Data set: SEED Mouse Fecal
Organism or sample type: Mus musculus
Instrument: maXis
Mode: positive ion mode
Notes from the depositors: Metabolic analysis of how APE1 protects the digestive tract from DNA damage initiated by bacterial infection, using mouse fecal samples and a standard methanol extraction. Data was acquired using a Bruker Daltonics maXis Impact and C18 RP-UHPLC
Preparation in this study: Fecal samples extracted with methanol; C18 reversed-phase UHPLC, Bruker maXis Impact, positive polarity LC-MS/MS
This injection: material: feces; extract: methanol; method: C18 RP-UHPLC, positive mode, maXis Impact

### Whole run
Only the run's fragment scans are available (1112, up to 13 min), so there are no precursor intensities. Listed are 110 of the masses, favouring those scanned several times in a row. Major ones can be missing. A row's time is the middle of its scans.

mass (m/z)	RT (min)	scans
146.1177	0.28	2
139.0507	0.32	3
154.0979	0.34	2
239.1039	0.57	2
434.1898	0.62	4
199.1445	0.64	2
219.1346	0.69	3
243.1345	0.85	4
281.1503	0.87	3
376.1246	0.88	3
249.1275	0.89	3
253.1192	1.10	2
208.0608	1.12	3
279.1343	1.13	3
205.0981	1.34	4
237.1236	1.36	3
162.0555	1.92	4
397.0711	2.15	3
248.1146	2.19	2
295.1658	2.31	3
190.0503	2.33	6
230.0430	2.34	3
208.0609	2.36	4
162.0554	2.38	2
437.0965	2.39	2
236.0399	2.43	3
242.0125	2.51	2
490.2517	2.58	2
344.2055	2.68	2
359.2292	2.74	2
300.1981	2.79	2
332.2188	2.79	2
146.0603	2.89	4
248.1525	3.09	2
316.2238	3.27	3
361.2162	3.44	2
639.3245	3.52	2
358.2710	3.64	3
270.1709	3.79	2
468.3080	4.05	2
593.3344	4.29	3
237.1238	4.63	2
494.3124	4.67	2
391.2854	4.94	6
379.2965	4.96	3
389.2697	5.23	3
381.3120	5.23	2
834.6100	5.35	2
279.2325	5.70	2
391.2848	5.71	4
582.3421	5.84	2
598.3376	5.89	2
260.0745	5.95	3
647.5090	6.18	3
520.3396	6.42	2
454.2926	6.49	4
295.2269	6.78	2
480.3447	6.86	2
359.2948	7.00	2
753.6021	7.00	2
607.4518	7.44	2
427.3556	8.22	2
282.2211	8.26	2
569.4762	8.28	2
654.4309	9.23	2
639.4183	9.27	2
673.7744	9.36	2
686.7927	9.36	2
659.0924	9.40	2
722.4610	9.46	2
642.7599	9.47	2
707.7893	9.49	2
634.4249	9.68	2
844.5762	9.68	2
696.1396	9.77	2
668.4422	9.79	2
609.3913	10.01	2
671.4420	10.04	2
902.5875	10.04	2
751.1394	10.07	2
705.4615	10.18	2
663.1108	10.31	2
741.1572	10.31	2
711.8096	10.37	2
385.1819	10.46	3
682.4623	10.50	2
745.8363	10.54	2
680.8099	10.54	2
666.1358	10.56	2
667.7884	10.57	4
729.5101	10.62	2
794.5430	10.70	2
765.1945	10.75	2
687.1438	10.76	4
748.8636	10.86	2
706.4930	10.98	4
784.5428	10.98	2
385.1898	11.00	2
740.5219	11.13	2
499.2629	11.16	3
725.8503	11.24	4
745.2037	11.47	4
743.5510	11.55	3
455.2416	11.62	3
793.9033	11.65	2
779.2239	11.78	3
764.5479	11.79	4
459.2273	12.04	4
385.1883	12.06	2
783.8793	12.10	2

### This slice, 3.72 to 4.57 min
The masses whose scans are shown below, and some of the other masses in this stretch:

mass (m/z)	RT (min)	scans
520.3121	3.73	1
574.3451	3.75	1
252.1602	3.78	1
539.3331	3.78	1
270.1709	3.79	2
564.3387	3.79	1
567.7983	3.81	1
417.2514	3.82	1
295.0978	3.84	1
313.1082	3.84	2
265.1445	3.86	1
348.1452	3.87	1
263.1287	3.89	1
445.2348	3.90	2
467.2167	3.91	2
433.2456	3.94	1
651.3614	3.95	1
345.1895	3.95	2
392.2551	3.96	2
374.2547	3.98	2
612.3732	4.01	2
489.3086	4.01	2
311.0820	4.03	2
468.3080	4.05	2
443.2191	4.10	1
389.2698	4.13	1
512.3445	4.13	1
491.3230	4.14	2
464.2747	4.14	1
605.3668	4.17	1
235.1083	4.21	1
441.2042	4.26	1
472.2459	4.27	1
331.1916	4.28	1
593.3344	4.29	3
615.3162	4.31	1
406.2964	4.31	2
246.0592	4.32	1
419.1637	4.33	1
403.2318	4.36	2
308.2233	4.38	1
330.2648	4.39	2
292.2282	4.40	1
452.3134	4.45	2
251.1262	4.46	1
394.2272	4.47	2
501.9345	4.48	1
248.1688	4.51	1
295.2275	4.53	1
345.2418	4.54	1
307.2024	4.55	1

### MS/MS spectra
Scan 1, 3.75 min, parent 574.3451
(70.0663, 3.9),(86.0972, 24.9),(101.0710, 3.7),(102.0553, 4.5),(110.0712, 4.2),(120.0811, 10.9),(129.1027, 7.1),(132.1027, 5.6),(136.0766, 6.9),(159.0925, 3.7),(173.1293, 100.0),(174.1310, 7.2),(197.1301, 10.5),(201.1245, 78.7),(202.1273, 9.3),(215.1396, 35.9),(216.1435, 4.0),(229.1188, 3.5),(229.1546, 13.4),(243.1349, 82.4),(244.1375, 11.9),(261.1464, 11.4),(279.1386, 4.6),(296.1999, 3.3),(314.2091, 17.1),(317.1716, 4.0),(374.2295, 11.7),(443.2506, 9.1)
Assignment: C26H48N5O9+; most likely C26H47N5O9 as [M+H]+. No structure assigned. (p = 0.98).
Peak formulas, by exact mass: 443.2506: C20H35N4O7+; 374.2295: C17H32N3O6+; 314.2091: C15H28N3O4+; 279.1386: C19H19O2+; 261.1464: C11H21N2O5+; 243.1349: C11H19N2O4+; 229.1546: C11H21N2O3+; 215.1396: C10H19N2O3+; 201.1245: C9H17N2O3+; 197.1301: C10H17N2O2+; 173.1293: C8H17N2O2+; 136.0766: C8H10NO+; 132.1027: C6H14NO2+; 129.1027: C6H13N2O+; 120.0811: C8H10N+; 110.0712: C5H8N3+; 102.0553: C4H8NO2+; 86.0972: C5H12N+

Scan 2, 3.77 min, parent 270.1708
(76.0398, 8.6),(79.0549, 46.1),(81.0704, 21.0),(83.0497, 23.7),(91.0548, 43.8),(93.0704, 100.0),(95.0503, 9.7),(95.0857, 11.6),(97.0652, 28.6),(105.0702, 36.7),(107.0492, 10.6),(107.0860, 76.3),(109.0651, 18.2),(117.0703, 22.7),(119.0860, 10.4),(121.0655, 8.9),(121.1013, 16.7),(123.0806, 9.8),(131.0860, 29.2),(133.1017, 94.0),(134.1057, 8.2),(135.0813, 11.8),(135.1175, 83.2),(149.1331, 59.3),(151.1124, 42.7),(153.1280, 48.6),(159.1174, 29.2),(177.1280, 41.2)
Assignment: The ion is C14H24NO4+. (p = 0.99).
Peak formulas, by exact mass: 177.1280: C12H17O+ (loss of C2H7NO3); 159.1174: C12H15+; 153.1280: C10H17O+; 151.1124: C10H15O+; 149.1331: C11H17+; 135.1175: C10H15+; 135.0813: C9H11O+; 133.1017: C10H13+; 131.0860: C10H11+; 123.0806: C8H11O+; 121.1013: C9H13+; 121.0655: C8H9O+; 119.0860: C9H11+; 117.0703: C9H9+; 109.0651: C7H9O+; 107.0860: C8H11+; 107.0492: C7H7O+; 105.0702: C8H9+; 97.0652: C6H9O+; 95.0857: C7H11+; 95.0503: C6H7O+; 93.0704: C7H9+; 91.0548: C7H7+; 83.0497: C5H7O+; 81.0704: C6H9+; 79.0549: C6H7+; 76.0398: C2H6NO2+

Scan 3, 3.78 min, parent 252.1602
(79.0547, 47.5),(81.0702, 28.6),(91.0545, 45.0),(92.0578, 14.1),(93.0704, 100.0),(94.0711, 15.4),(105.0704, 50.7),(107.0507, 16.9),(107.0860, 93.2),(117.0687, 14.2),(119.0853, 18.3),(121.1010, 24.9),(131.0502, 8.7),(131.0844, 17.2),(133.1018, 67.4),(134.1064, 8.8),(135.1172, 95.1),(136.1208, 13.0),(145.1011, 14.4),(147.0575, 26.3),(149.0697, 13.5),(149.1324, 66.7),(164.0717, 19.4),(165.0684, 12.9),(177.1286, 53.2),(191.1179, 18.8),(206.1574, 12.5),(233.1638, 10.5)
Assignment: The ion is C14H22NO3+. (p = 0.99). Likely class: Carboxylic acids and derivatives.
Peak formulas, by exact mass: 177.1286: C12H17O+ (loss of C2H5NO2); 164.0717: C9H10NO2+ (loss of C5H12O); 149.1324: C11H17+; 145.1011: C11H13+; 135.1172: C10H15+; 133.1018: C10H13+; 131.0502: C9H7O+; 121.1010: C9H13+; 119.0853: C9H11+; 107.0860: C8H11+; 105.0704: C8H9+; 93.0704: C7H9+; 91.0545: C7H7+; 81.0702: C6H9+; 79.0547: C6H7+

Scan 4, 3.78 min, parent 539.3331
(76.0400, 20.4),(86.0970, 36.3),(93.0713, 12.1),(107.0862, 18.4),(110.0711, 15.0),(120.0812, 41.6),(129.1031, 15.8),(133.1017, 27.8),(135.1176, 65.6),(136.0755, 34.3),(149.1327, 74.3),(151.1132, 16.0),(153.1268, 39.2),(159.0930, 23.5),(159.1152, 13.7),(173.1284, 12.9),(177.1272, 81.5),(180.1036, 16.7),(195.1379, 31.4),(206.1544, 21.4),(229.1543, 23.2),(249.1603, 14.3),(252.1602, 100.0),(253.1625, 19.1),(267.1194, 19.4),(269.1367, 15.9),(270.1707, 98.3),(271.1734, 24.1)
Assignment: The ion is C28H47N2O8+. (p = 0.97).
Peak formulas, by exact mass: 270.1707: C14H24NO4+; 269.1367: C9H21N2O7+; 267.1194: C9H19N2O7+; 252.1602: C14H22NO3+; 249.1603: C14H21N2O2+; 229.1543: C11H21N2O3+; 206.1544: C13H20NO+; 195.1379: C12H19O2+; 180.1036: C10H14NO2+; 177.1272: C12H17O+; 173.1284: C8H17N2O2+; 159.0930: C10H11N2+; 153.1268: C10H17O+; 151.1132: C10H15O+; 149.1327: C11H17+; 136.0755: C8H10NO+; 135.1176: C10H15+; 133.1017: C10H13+; 129.1031: C6H13N2O+; 120.0812: C8H10N+; 107.0862: C8H11+; 86.0970: C5H12N+; 76.0400: C2H6NO2+

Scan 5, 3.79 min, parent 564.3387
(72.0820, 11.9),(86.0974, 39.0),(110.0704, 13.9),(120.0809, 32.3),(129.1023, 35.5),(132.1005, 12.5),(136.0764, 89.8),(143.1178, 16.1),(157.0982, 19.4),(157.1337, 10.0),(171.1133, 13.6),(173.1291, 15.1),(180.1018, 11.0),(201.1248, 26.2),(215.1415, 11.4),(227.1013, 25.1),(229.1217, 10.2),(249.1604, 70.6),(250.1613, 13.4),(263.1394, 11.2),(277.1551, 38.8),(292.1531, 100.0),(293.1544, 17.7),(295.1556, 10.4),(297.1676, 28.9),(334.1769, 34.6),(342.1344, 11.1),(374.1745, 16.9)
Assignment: Ion formula probably C28H46N5O7+. (p = 0.55).
Peak formulas, by exact mass: 334.1769: C17H24N3O4+; 297.1676: C11H25N2O7+; 277.1551: C15H21N2O3+; 263.1394: C14H19N2O3+; 249.1604: C14H21N2O2+; 215.1415: C13H17N3+•; 201.1248: C9H17N2O3+; 180.1018: C10H14NO2+; 173.1291: C8H17N2O2+; 171.1133: C8H15N2O2+; 157.1337: C8H17N2O+; 157.0982: C7H13N2O2+; 143.1178: C7H15N2O+; 136.0764: C8H10NO+; 129.1023: C6H13N2O+; 120.0809: C8H10N+; 110.0704: C5H8N3+; 86.0974: C5H12N+; 72.0820: C4H10N+

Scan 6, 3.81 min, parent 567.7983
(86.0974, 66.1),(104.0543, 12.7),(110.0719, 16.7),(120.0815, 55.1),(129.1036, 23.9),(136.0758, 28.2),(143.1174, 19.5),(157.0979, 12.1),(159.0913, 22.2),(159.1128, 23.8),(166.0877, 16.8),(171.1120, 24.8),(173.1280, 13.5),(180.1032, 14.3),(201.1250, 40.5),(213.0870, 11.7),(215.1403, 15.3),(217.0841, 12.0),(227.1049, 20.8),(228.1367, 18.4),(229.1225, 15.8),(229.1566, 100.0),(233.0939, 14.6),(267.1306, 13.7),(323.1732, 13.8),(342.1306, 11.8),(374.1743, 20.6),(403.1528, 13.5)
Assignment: Low-mass fragments fit 166.0877 C9H12NO2+, 129.1036 C6H13N2O+, 120.0815 C8H10N+, 86.0974 C5H12N+. Formula: undetermined. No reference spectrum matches.

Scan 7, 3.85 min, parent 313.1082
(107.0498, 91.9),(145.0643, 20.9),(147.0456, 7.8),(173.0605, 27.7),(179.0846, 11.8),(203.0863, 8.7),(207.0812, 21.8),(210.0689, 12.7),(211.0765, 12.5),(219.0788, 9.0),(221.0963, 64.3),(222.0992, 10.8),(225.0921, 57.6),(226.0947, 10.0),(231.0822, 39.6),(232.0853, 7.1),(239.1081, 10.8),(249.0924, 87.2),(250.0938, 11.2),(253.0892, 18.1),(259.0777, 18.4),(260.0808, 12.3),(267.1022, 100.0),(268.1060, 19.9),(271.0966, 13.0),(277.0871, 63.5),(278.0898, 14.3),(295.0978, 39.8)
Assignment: C18H17O5+; most likely C18H16O5 as [M+H]+. No structure assigned. (p = 0.88).
Peak formulas, by exact mass: 295.0978: C18H15O4+ (loss of H2O); 277.0871: C18H13O3+ (loss of 2 H2O); 271.0966: C16H15O4+ (loss of C2H2O); 267.1022: C17H15O3+ (loss of CH2O2); 259.0777: C18H11O2+ (loss of 3 H2O); 249.0924: C17H13O2+ (loss of CH2O2 + H2O); 239.1081: C16H15O2+ (loss of C2H2O3); 231.0822: C17H11O+; 225.0921: C15H13O2+ (loss of C3H4O3); 221.0963: C16H13O+ (loss of C2H4O4); 211.0765: C14H11O2+; 210.0689: C14H10O2+•; 207.0812: C15H11O+; 203.0863: C16H11+; 173.0605: C11H9O2+; 145.0643: C10H9O+; 107.0498: C7H7O+

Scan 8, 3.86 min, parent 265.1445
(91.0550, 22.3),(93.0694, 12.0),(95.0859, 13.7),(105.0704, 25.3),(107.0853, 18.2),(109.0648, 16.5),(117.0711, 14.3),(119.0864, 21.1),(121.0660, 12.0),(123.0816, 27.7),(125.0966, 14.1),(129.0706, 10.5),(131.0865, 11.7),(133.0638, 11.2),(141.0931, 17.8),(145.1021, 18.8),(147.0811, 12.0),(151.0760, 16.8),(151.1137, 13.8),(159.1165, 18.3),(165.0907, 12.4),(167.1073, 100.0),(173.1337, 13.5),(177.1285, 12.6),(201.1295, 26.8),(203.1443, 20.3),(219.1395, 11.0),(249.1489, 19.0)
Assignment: The ion is C15H21O4+. (p = 1.00).
Peak formulas, by exact mass: 219.1395: C14H19O2+ (loss of CH2O2); 203.1443: C14H19O+ (loss of CH2O3); 177.1285: C12H17O+ (loss of C3H4O3); 173.1337: C13H17+ (loss of C2H4O4); 167.1073: C10H15O2+ (loss of C5H6O2); 165.0907: C10H13O2+; 159.1165: C12H15+; 151.0760: C9H11O2+; 147.0811: C10H11O+; 145.1021: C11H13+; 131.0865: C10H11+; 129.0706: C10H9+; 125.0966: C8H13O+; 123.0816: C8H11O+; 121.0660: C8H9O+; 119.0864: C9H11+; 117.0711: C9H9+; 109.0648: C7H9O+; 107.0853: C8H11+; 105.0704: C8H9+; 95.0859: C7H11+; 93.0694: C7H9+; 91.0550: C7H7+

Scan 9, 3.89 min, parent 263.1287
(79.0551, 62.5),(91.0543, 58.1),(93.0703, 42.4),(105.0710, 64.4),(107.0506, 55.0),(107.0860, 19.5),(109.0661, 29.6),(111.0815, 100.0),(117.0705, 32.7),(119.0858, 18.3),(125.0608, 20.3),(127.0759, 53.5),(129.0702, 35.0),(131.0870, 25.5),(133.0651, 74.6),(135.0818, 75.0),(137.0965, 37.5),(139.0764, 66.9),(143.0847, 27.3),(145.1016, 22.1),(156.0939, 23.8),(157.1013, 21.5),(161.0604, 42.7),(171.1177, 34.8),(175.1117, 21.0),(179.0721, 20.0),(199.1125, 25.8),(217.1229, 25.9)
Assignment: The ion is C15H19O4+. (p = 0.96).
Peak formulas, by exact mass: 217.1229: C14H17O2+ (loss of CH2O2); 199.1125: C14H15O+ (loss of CH2O2 + H2O); 175.1117: C12H15O+ (loss of C3H4O3); 171.1177: C13H15+ (loss of C2H4O4); 161.0604: C10H9O2+; 157.1013: C12H13+; 156.0939: C12H12+•; 145.1016: C11H13+; 139.0764: C8H11O2+; 137.0965: C9H13O+; 135.0818: C9H11O+; 133.0651: C9H9O+; 129.0702: C10H9+; 127.0759: C7H11O2+; 125.0608: C7H9O2+; 119.0858: C9H11+; 117.0705: C9H9+; 111.0815: C7H11O+; 109.0661: C7H9O+; 107.0860: C8H11+; 105.0710: C8H9+; 93.0703: C7H9+; 91.0543: C7H7+; 79.0551: C6H7+

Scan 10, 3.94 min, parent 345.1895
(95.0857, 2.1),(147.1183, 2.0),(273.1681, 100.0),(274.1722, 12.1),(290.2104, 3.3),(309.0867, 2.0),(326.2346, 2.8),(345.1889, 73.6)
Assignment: C15H30NaO7+; most likely C15H30O7 as [M+Na]+. No structure assigned. (p = 0.95).
Peak formulas, by exact mass: 345.1889: C15H30NaO7+ precursor; 273.1681: C12H26NaO5+ (loss of C3H4O2)
Structure candidates for C15H30O7 [M+Na]+, most likely first: CC(O)COC(C)COC(C)COC(C)COCCC(=O)O 22%; CC(O)COC(C)COC(C)COC(C)COC(C)C(=O)O (in silico) 12%; CCCCOCCOCCOCCOCCOCCC(=O)O 7%; not listed 59%

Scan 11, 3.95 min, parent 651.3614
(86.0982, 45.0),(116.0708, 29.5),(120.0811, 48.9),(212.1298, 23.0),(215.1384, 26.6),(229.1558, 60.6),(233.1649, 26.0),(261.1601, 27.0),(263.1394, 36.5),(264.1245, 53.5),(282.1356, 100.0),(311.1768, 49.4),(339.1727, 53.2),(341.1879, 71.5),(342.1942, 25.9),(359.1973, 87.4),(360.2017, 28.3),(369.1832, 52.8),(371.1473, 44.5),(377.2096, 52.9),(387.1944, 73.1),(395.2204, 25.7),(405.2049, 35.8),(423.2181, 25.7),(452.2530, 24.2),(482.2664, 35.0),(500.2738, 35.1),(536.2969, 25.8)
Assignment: C32H51N4O10+; most likely C32H50N4O10 as [M+H]+. No structure assigned. (p = 0.90).
Peak formulas, by exact mass: 536.2969: C27H42N3O8+; 405.2049: C21H29N2O6+; 387.1944: C21H27N2O5+; 377.2096: C20H29N2O5+; 371.1473: C16H23N2O8+; 369.1832: C21H25N2O4+; 359.1973: C20H27N2O4+; 341.1879: C20H25N2O3+; 339.1727: C20H23N2O3+; 311.1768: C19H23N2O2+; 282.1356: C14H20NO5+; 264.1245: C14H18NO4+; 263.1394: C14H19N2O3+; 261.1601: C15H21N2O2+; 233.1649: C14H21N2O+; 229.1558: C11H21N2O3+; 215.1384: C10H19N2O3+; 212.1298: C11H18NO3+; 120.0811: C8H10N+; 116.0708: C5H10NO2+
Structure candidates for C32H50N4O10 [M+H]+, most likely first: CC(C)CC(NC(=O)C(Cc1ccccc1)NCC(=O)C(O)C(O)C(O)CO)C(=O)NC(CC(C)C)C(=O)N1CCCC1C(=O)O (in silico) 18%; not listed 82%

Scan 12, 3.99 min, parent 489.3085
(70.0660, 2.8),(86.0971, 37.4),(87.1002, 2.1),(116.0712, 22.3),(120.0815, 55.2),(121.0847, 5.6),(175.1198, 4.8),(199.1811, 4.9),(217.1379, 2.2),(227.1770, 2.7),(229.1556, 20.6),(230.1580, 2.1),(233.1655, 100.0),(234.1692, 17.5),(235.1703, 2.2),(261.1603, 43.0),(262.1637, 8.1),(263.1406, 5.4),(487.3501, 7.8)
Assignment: C26H41N4O5+; most likely C26H40N4O5 as [M+H]+. No structure assigned. (p = 0.99).
Peak formulas, by exact mass: 263.1406: C14H19N2O3+; 261.1603: C15H21N2O2+; 233.1655: C14H21N2O+; 229.1556: C11H21N2O3+; 199.1811: C11H23N2O+; 175.1198: C6H15N4O2+; 120.0815: C8H10N+; 116.0712: C5H10NO2+; 86.0971: C5H12N+

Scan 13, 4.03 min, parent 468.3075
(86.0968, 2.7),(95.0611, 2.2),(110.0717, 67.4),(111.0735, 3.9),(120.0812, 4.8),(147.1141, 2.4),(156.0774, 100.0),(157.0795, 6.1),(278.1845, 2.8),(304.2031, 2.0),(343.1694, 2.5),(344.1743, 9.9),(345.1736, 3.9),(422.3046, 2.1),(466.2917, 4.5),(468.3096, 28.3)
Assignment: C24H42N3O6+; most likely C24H41N3O6 as [M+H]+. No structure assigned. (p = 0.93). Likely class: Carboxylic acids and derivatives.
Peak formulas, by exact mass: 468.3096: C24H42N3O6+ precursor; 156.0774: C6H10N3O2+; 120.0812: C8H10N+; 110.0717: C5H8N3+

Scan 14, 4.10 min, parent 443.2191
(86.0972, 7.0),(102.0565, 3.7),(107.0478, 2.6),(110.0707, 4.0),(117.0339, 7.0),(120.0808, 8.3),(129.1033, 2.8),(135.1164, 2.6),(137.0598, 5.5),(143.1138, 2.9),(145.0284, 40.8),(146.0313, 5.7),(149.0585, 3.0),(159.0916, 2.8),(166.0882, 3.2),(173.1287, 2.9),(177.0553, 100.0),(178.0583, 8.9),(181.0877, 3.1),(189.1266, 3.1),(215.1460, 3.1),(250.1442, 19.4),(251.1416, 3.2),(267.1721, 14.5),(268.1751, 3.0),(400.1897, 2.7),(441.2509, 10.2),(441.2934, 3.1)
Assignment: The ion is C24H31N2O6+. (p = 0.95). Likely class: Cinnamic acids and derivatives.
Peak formulas, by exact mass: 267.1721: C14H23N2O3+; 250.1442: C14H20NO3+; 177.0553: C10H9O3+; 145.0284: C9H5O2+; 137.0598: C8H9O2+; 120.0808: C8H10N+; 117.0339: C8H5O+; 86.0972: C5H12N+

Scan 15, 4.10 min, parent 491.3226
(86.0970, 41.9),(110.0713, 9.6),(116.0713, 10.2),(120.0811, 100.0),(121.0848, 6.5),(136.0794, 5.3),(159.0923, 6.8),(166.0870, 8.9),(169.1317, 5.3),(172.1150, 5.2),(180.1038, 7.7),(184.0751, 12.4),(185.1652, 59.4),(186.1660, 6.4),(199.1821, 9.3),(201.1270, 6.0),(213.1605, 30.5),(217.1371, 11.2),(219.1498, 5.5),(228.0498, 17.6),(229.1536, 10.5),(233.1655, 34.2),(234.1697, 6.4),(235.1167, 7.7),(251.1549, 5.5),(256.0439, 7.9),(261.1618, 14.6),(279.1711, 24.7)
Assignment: C26H43N4O5+; most likely C26H42N4O5 as [M+H]+. No structure assigned. (p = 0.94).
Peak formulas, by exact mass: 279.1711: C15H23N2O3+; 261.1618: C15H21N2O2+; 251.1549: C17H19N2+; 233.1655: C14H21N2O+; 228.0498: C7H8N4O5+•; 219.1498: C13H19N2O+; 213.1605: C11H21N2O2+; 201.1270: C14H17O+; 199.1821: C11H23N2O+; 185.1652: C10H21N2O+; 166.0870: C9H12NO2+; 159.0923: C10H11N2+; 120.0811: C8H10N+; 116.0713: C5H10NO2+; 110.0713: C5H8N3+; 86.0970: C5H12N+

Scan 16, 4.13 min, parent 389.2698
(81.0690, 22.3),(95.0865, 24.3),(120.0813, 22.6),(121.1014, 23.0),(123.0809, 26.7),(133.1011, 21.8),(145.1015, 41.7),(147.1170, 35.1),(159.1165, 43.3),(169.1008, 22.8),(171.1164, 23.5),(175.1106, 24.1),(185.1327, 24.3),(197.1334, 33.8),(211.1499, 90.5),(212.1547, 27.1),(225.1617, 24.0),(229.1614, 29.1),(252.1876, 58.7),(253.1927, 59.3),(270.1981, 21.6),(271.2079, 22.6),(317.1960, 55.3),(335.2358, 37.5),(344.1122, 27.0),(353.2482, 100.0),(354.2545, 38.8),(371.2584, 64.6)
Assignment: Precursor ion composition C24H37O4+; no structure assigned.
Peak formulas, by exact mass: 371.2584: C24H35O3+ (loss of H2O); 353.2482: C24H33O2+ (loss of 2 H2O); 335.2358: C24H31O+ (loss of 3 H2O); 271.2079: C19H27O+; 270.1981: C19H26O+•; 252.1876: C19H24+•; 211.1499: C16H19+; 197.1334: C15H17+; 185.1327: C14H17+; 171.1164: C13H15+; 169.1008: C13H13+; 159.1165: C12H15+; 147.1170: C11H15+; 145.1015: C11H13+; 133.1011: C10H13+; 123.0809: C8H11O+; 121.1014: C9H13+; 95.0865: C7H11+; 81.0690: C6H9+

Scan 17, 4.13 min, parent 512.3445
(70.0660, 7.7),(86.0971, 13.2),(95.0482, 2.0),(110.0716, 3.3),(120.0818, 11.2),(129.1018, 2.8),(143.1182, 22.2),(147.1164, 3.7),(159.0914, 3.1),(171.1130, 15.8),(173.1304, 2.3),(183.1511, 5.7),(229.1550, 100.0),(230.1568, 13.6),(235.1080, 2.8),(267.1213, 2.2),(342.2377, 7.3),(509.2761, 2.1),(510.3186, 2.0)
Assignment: C25H46N5O6+; most likely C25H45N5O6 as [M+H]+. No structure assigned. (p = 0.93).
Peak formulas, by exact mass: 229.1550: C11H21N2O3+; 171.1130: C8H15N2O2+; 143.1182: C7H15N2O+; 120.0818: C8H10N+; 86.0971: C5H12N+; 70.0660: C4H8N+

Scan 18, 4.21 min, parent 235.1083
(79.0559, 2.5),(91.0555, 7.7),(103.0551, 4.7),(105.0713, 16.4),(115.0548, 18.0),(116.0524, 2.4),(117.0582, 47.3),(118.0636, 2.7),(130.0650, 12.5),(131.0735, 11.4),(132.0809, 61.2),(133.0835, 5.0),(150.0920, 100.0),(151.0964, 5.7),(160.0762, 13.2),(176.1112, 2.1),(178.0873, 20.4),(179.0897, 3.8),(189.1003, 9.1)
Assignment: C12H15N2O3+; most likely C12H14N2O3 as [M+H]+. No structure assigned. (p = 1.00).
Peak formulas, by exact mass: 178.0873: C10H12NO2+ (loss of C2H3NO); 160.0762: C10H10NO+ (loss of C2H5NO2); 150.0920: C9H12NO+ (loss of C3H3NO2); 132.0809: C9H10N+; 131.0735: C9H9N+•; 130.0650: C9H8N+; 117.0582: C8H7N+•; 115.0548: C9H7+; 103.0551: C8H7+; 91.0555: C7H7+
Structure candidates for C12H14N2O3 [M+H]+, most likely first: C=CCCc1ccc(C(=O)NCC(=O)O)nc1 (in silico) 17%; not listed 83%

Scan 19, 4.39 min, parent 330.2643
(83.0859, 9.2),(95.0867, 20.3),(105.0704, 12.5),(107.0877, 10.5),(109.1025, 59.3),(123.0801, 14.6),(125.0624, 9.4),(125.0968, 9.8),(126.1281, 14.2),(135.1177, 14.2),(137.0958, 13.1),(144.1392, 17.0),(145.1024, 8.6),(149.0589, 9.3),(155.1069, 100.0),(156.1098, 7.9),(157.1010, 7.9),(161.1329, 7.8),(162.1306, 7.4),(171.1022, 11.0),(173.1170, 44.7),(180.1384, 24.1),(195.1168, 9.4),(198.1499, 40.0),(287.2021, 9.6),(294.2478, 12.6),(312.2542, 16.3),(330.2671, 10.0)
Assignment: C18H36NO4+; most likely C18H35NO4 as [M+H]+. No structure assigned. (p = 0.82).
Peak formulas, by exact mass: 330.2671: C18H36NO4+ precursor; 312.2542: C18H34NO3+ (loss of H2O); 198.1499: C11H20NO2+; 180.1384: C11H18NO+; 173.1170: C9H17O3+; 171.1022: C9H15O3+; 161.1329: C12H17+; 157.1010: C12H13+; 155.1069: C9H15O2+; 145.1024: C11H13+; 144.1392: C8H18NO+; 137.0958: C9H13O+; 135.1177: C10H15+; 126.1281: C8H16N+; 125.0968: C8H13O+; 123.0801: C8H11O+; 109.1025: C8H13+; 105.0704: C8H9+; 95.0867: C7H11+; 83.0859: C6H11+

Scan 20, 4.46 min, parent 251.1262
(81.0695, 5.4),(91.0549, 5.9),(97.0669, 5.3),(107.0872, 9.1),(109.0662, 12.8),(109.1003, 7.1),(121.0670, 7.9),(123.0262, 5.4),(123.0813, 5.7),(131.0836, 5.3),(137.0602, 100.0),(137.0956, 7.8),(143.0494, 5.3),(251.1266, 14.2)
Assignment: The ion is C12H20NaO4+. Another ion of the same compound would help confirm this. (p = 0.95).
Peak formulas, by exact mass: 251.1266: C12H20NaO4+ precursor; 137.0956: C9H13O+; 137.0602: C8H9O2+; 123.0813: C8H11O+; 91.0549: C7H7+; 81.0695: C6H9+

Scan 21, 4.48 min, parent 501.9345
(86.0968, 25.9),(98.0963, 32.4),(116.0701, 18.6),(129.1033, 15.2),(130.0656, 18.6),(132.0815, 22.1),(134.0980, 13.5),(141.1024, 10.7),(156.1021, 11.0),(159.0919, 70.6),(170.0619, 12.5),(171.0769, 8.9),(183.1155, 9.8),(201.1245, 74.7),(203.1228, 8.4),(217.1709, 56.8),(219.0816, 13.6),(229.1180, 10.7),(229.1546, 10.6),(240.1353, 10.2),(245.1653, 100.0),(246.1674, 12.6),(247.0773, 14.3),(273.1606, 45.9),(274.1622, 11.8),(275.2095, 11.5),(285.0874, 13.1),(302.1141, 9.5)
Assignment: Low-mass fragments fit 159.0919 C10H11N2+, 132.0815 C9H10N+, 130.0656 C9H8N+, 129.1033 C6H13N2O+, 116.0701 C5H10NO2+, 98.0963 C6H12N+, 86.0968 C5H12N+. Formula: undetermined. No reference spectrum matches.

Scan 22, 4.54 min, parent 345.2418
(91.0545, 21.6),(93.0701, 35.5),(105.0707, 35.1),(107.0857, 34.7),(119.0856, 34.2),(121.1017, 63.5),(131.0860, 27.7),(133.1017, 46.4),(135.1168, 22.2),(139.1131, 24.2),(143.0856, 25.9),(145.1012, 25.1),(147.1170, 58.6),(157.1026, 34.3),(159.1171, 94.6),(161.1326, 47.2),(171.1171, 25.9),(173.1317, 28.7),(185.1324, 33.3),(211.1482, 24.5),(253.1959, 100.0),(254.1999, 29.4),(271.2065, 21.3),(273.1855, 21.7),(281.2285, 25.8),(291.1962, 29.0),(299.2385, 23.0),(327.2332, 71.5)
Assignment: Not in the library, but it fragments like pregnenolone (CC(=O)C1CCC2C3CC=C4CC(O)CCC4(C)C3CCC12C) offset by +27.9949 = +CO. Formula C22H32O3, [M+H]+. The scaffold is a hypothesis.
Peak formulas, by exact mass: 327.2332: C22H31O2+ (loss of H2O); 299.2385: C21H31O+ (loss of CH2O2); 281.2285: C21H29+ (loss of CH2O2 + H2O); 211.1482: C16H19+; 185.1324: C14H17+; 171.1171: C13H15+; 161.1326: C12H17+; 159.1171: C12H15+; 157.1026: C12H13+; 147.1170: C11H15+; 145.1012: C11H13+; 143.0856: C11H11+; 135.1168: C10H15+; 133.1017: C10H13+; 131.0860: C10H11+; 121.1017: C9H13+; 119.0856: C9H11+; 107.0857: C8H11+; 105.0707: C8H9+; 93.0701: C7H9+; 91.0545: C7H7+

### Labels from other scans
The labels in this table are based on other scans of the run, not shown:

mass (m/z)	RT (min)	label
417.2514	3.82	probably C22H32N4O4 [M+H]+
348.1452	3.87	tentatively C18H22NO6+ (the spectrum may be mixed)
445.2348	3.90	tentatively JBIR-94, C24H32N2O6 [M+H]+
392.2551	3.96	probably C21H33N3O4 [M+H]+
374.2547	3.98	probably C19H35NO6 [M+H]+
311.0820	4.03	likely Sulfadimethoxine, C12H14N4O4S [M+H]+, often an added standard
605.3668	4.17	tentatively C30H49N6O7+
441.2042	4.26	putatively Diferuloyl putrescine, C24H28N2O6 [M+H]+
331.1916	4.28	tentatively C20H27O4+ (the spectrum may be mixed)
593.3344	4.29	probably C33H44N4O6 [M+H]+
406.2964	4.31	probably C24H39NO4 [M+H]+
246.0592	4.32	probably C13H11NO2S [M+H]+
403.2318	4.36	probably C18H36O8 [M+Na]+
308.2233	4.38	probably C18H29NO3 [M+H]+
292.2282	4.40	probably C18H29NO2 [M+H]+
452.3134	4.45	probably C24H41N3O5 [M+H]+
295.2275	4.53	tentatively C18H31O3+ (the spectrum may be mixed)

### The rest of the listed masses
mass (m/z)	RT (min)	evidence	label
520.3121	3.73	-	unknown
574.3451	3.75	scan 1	probably C26H47N5O9 [M+H]+
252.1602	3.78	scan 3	C14H22NO3+
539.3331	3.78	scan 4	C28H47N2O8+
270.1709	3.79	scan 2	C14H24NO4+
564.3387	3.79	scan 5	tentatively C28H46N5O7+
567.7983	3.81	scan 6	unknown
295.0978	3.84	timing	probably [M+H-H2O]+ of the molecule that gives 313.1082 (C18H16O5)
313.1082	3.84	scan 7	probably C18H16O5 [M+H]+
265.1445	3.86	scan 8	C15H21O4+
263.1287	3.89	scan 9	C15H19O4+
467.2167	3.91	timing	probably [M+Na]+ of the molecule that gives 445.2348 (tentatively JBIR-94)
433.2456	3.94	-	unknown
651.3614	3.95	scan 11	probably C32H50N4O10 [M+H]+
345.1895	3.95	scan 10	probably C15H30O7 [M+Na]+
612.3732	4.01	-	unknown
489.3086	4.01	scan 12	probably C26H40N4O5 [M+H]+
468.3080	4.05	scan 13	probably C24H41N3O6 [M+H]+
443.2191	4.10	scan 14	C24H31N2O6+
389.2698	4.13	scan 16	C24H37O4+
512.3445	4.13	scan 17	probably C25H45N5O6 [M+H]+
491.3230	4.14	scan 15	probably C26H42N4O5 [M+H]+
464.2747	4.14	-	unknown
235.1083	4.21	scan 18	probably C12H14N2O3 [M+H]+
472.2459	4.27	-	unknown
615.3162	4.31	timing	probably [M+Na]+ of the molecule that gives 593.3344 (C33H44N4O6)
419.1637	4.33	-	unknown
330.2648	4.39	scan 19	probably C18H35NO4 [M+H]+
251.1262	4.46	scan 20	probably C12H20NaO4+
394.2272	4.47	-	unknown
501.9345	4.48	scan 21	unknown
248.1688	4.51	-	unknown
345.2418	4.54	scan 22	probably C22H32O3 [M+H]+
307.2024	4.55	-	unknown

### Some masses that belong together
- At 3.84 min, 2 masses probably come from one molecule, C18H16O5: 313.1082 [M+H]+ and 295.0978 [M+H-H2O]+.
- At 3.90 min, 2 masses probably come from one molecule, tentatively JBIR-94 (C24H32N2O6): 445.2348 [M+H]+ and 467.2167 [M+Na]+.
- At 4.29 min, 2 masses probably come from one molecule, C33H44N4O6: 593.3344 [M+H]+ and 615.3162 [M+Na]+.